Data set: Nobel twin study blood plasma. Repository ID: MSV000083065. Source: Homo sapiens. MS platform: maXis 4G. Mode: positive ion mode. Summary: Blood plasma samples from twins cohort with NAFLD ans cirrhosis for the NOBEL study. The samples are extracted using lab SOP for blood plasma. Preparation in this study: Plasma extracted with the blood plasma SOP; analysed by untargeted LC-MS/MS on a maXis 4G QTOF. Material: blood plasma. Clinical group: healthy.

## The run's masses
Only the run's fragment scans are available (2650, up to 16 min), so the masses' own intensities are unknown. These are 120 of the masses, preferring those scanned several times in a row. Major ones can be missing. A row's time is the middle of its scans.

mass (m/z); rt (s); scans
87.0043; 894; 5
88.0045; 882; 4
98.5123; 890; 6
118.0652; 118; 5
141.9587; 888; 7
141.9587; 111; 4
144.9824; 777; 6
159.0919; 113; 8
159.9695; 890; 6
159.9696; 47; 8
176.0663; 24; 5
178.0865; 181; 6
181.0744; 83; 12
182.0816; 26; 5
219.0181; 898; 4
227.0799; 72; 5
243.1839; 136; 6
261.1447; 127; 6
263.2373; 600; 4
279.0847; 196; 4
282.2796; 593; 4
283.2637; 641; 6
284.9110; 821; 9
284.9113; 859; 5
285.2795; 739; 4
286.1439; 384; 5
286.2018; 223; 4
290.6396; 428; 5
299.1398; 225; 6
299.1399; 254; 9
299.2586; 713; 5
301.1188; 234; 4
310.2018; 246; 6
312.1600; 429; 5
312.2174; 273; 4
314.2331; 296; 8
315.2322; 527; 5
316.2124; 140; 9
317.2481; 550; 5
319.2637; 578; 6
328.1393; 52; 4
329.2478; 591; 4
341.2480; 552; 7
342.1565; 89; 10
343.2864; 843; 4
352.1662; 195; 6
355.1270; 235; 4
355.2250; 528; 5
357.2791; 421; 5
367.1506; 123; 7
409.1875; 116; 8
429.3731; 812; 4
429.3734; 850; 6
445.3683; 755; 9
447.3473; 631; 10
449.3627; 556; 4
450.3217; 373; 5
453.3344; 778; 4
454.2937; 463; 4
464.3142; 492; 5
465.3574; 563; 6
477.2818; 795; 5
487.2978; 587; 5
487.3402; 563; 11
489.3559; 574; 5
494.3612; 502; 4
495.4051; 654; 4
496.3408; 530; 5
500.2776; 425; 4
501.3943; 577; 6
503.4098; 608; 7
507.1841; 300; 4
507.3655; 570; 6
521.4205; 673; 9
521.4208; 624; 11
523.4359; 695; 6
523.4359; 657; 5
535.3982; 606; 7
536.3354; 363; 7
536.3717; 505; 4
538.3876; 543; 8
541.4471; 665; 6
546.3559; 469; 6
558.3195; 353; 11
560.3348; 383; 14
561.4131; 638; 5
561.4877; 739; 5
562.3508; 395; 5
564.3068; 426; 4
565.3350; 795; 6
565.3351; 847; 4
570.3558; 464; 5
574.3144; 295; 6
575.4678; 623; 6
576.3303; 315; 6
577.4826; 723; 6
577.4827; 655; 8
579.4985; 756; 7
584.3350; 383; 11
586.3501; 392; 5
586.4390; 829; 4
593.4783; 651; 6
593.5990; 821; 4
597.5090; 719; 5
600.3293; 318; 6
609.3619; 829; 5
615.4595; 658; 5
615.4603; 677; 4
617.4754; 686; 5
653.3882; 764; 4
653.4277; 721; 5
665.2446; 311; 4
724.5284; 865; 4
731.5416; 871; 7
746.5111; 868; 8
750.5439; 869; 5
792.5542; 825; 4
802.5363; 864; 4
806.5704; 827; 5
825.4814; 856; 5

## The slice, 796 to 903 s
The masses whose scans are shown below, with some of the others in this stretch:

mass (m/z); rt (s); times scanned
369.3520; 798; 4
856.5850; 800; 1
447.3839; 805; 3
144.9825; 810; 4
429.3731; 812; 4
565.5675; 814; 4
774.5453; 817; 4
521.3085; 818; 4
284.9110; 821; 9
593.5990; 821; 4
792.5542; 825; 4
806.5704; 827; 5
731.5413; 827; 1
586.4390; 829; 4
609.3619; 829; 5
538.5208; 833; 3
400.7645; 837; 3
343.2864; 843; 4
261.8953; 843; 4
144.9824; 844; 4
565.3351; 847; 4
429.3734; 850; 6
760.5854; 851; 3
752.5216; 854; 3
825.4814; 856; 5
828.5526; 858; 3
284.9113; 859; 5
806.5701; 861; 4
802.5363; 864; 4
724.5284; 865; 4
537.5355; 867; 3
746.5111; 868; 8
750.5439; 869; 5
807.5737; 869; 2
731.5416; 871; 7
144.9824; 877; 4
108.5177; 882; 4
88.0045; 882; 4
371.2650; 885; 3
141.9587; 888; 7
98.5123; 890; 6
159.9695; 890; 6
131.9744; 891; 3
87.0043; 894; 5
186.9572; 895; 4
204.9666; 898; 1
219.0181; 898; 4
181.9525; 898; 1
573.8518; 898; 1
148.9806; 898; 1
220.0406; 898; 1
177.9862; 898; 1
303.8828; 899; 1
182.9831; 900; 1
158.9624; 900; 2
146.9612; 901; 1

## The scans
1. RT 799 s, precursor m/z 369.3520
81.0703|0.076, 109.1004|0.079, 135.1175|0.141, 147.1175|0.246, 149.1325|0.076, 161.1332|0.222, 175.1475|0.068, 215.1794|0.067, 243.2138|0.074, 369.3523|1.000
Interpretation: The ion is C27H45+. Likely class: Steroids and steroid derivatives.
Peak formulas, by exact mass: m/z 81.0703 C6H9+; m/z 109.1004 C8H13+; m/z 135.1175 C10H15+; m/z 147.1175 C11H15+; m/z 149.1325 C11H17+; m/z 161.1332 C12H17+; m/z 175.1475 C13H19+; m/z 215.1794 C16H23+; m/z 369.3523 precursor

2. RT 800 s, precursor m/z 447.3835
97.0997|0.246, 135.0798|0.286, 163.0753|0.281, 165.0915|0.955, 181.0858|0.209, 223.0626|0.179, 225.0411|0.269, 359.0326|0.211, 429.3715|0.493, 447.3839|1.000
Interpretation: The ion is C29H51O3+. Likely class: Prenol lipids.
Peak formulas, by exact mass: m/z 135.0798 C9H11O+; m/z 163.0753 C10H11O2+; m/z 165.0915 C10H13O2+; m/z 181.0858 C10H13O3+; m/z 429.3715 C29H49O2+; m/z 447.3839 precursor
Possible structures for C29H50O3 [M+H]+ (probability): Tocopherylquinone, CC1=C(C)C(=O)C(CCC(C)(O)CCCC(C)CCCC(C)CCCC(C)C)=C(C)C1=O, p=0.47; Cc1c(O)c(C)c2c(c1CO)OC(C)(CCCC(C)CCCC(C)CCCC(C)C)CC2, p=0.09; Cc1c(C)c2c(c(C)c1O)CCC(C)(CCCC(C)CCCC(C)CCC(O)C(C)C)O2, p=0.05; 13-hydroxy-alpha-tocopherol, Cc1c(C)c2c(c(C)c1O)CCC(C)(CCCC(C)CCCC(C)CCCC(C)CO)O2, p=0.04; something else, p=0.35

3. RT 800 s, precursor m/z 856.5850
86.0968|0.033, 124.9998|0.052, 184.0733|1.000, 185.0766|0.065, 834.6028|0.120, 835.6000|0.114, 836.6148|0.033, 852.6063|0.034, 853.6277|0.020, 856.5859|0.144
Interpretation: phosphatidylcholine; PC 42:9; C50H82NO8P; [M+H]+.
Peak formulas, by exact mass: m/z 124.9998 C2H6O4P+; m/z 184.0733 C5H15NO4P+; m/z 856.5859 precursor

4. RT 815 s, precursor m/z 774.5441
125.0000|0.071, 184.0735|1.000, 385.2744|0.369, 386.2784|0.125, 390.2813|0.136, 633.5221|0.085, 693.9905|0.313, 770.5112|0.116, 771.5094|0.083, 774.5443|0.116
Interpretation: The ion is C45H77NO7P+.
Peak formulas, by exact mass: m/z 125.0000 C2H6O4P+; m/z 184.0735 C5H15NO4P+; m/z 385.2744 C25H37O3+; m/z 774.5443 precursor

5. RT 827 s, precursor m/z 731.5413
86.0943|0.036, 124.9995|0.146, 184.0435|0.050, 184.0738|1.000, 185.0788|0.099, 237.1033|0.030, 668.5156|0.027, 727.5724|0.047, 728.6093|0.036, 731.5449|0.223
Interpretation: Likely the lipid PC 32:2 (C40H76NO8P, [M+H]+). What was isolated is the M+1 isotope of that ion.

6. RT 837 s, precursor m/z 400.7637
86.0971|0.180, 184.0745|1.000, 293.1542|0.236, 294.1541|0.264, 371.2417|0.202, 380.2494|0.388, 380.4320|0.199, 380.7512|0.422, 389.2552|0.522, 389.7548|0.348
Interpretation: Small ions: 86.0971 C5H12N+. No confident formula. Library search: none.

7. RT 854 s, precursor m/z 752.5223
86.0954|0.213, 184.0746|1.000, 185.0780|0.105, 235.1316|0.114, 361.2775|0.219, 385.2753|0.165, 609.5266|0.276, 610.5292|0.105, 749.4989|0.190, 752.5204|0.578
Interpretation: PC 34:5, C42H74NO8P, [M+H]+; phosphatidylcholine by its class-specific fragments.
Peak formulas, by exact mass: m/z 361.2775 C26H35N+•; m/z 385.2753 C25H37O3+; m/z 609.5266 C41H69O3+; m/z 752.5204 precursor

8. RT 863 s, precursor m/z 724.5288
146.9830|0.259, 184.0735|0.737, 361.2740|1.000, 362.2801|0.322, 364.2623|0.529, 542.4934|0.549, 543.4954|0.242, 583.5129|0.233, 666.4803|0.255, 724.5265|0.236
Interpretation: The ion is C41H75NO7P+. Likely class: Glycerophospholipids.
Peak formulas, by exact mass: m/z 184.0735 C5H15NO4P+; m/z 361.2740 C23H37O3+; m/z 364.2623 C18H39NO4P+; m/z 542.4934 C36H64NO2+; m/z 724.5265 precursor

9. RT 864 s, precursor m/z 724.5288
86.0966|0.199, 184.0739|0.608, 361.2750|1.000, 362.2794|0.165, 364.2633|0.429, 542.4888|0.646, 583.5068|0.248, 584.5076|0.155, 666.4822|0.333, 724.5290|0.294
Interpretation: The ion is C41H75NO7P+.
Peak formulas, by exact mass: m/z 86.0966 C5H12N+; m/z 184.0739 C5H15NO4P+; m/z 361.2750 C23H37O3+; m/z 364.2633 C25H34NO+; m/z 724.5290 precursor

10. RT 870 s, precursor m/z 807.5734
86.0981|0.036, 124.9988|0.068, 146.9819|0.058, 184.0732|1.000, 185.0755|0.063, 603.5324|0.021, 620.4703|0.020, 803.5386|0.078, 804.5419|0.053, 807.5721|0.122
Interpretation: Likely the lipid PC 38:6 (C46H80NO8P, [M+H]+). What was isolated is the M+1 isotope of that ion.

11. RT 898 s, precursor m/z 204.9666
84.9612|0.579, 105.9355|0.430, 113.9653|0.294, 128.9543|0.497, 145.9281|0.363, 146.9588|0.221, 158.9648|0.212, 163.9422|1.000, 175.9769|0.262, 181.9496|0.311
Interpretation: Reads as inorganic or metal-containing ion.

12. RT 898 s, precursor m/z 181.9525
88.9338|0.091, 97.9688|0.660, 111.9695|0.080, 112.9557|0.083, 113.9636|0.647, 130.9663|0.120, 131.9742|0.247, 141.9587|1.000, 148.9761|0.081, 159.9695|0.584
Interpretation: Reads as inorganic or metal-containing ion.

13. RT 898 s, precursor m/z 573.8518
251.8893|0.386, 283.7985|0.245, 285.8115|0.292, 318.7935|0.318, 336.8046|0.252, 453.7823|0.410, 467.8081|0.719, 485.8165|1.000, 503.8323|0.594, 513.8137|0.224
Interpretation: Reads as inorganic or metal-containing ion.

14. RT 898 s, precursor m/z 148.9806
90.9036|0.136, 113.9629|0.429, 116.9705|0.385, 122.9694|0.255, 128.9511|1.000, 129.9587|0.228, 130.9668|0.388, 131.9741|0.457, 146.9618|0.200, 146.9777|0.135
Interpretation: Reads as inorganic or metal-containing ion.

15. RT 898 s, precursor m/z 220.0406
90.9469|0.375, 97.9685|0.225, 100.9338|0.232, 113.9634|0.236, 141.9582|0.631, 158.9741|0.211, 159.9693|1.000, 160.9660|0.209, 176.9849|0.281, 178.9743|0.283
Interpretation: Reads as inorganic or metal-containing ion.

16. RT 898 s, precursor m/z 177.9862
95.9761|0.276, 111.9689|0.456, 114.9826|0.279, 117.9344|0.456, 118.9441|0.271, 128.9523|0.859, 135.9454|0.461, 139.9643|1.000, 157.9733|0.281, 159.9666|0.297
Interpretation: Reads as inorganic or metal-containing ion.

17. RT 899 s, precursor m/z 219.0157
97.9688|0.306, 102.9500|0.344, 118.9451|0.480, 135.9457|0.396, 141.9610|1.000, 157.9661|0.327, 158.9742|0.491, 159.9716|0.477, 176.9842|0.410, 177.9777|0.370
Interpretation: Reads as inorganic or metal-containing ion.

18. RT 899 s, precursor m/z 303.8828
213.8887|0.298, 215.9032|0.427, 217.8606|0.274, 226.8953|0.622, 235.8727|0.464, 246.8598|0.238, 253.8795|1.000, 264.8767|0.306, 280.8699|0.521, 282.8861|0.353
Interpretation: Reads as inorganic or metal-containing ion.

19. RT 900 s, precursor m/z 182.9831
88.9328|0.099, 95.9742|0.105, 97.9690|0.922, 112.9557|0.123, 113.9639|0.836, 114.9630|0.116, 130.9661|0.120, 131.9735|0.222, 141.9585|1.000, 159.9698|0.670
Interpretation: Reads as inorganic or metal-containing ion.

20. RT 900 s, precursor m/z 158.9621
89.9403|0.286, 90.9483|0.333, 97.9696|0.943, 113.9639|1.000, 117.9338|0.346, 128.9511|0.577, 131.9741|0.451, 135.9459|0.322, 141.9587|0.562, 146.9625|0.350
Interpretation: Reads as salt cluster ion.

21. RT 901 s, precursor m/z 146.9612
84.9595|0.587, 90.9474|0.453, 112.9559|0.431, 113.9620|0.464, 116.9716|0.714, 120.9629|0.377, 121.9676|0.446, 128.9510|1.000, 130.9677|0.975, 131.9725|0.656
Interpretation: Reads as inorganic or metal-containing ion.

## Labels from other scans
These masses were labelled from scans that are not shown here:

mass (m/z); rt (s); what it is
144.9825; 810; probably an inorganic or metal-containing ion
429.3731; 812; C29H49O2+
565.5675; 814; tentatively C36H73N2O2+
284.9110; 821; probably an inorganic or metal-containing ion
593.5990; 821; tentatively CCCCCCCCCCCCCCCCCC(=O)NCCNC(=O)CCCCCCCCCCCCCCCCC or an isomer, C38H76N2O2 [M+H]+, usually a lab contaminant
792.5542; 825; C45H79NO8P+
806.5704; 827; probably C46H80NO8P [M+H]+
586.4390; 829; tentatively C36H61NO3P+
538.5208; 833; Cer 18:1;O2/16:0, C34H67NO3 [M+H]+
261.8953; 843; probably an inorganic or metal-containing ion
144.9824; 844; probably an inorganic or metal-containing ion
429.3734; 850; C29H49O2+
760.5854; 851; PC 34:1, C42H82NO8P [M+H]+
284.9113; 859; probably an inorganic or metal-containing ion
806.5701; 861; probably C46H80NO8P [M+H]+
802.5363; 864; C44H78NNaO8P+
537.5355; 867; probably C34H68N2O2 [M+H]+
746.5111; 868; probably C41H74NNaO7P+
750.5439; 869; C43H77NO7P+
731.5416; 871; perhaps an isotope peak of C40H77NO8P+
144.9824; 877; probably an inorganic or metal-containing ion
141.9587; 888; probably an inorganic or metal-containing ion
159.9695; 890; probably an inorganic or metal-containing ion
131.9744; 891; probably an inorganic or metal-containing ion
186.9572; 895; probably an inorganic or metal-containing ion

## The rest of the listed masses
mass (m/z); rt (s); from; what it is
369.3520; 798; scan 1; C27H45+
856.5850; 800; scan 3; PC 42:9, C50H82NO8P [M+H]+
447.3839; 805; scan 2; C29H51O3+
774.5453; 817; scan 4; C45H77NO7P+
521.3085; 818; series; probably a PEG-type polymer or detergent, in a series 44.026 Da apart in neutral mass
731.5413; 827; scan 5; perhaps an isotope peak of C40H77NO8P+
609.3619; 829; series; probably a PEG-type polymer or detergent, in a series 44.026 Da apart in neutral mass
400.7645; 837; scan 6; unknown
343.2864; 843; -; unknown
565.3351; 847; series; probably a PEG-type polymer or detergent, in a series 44.026 Da apart in neutral mass
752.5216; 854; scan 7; PC 34:5, C42H74NO8P [M+H]+
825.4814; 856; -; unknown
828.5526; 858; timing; probably [M+Na]+ of the molecule that gives 806.5701 (C46H80NO8P)
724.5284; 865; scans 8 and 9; C41H75NO7P+
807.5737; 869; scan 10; perhaps an isotope peak of C46H81NO8P+
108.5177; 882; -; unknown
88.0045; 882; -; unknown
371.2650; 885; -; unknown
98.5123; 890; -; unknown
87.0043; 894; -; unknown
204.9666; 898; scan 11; probably an inorganic or metal-containing ion
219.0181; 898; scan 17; probably an inorganic or metal-containing ion
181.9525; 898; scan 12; probably an inorganic or metal-containing ion
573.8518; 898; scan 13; probably an inorganic or metal-containing ion
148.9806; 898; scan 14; probably an inorganic or metal-containing ion
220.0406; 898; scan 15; probably an inorganic or metal-containing ion
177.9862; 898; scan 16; probably an inorganic or metal-containing ion
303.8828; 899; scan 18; probably an inorganic or metal-containing ion
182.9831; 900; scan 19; probably an inorganic or metal-containing ion
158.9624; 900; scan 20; probably a salt cluster ion
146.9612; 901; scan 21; probably an inorganic or metal-containing ion

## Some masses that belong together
- At 861 s, 2 masses probably come from one molecule, C46H80NO8P: 806.5701 [M+H]+ and 828.5526 [M+Na]+.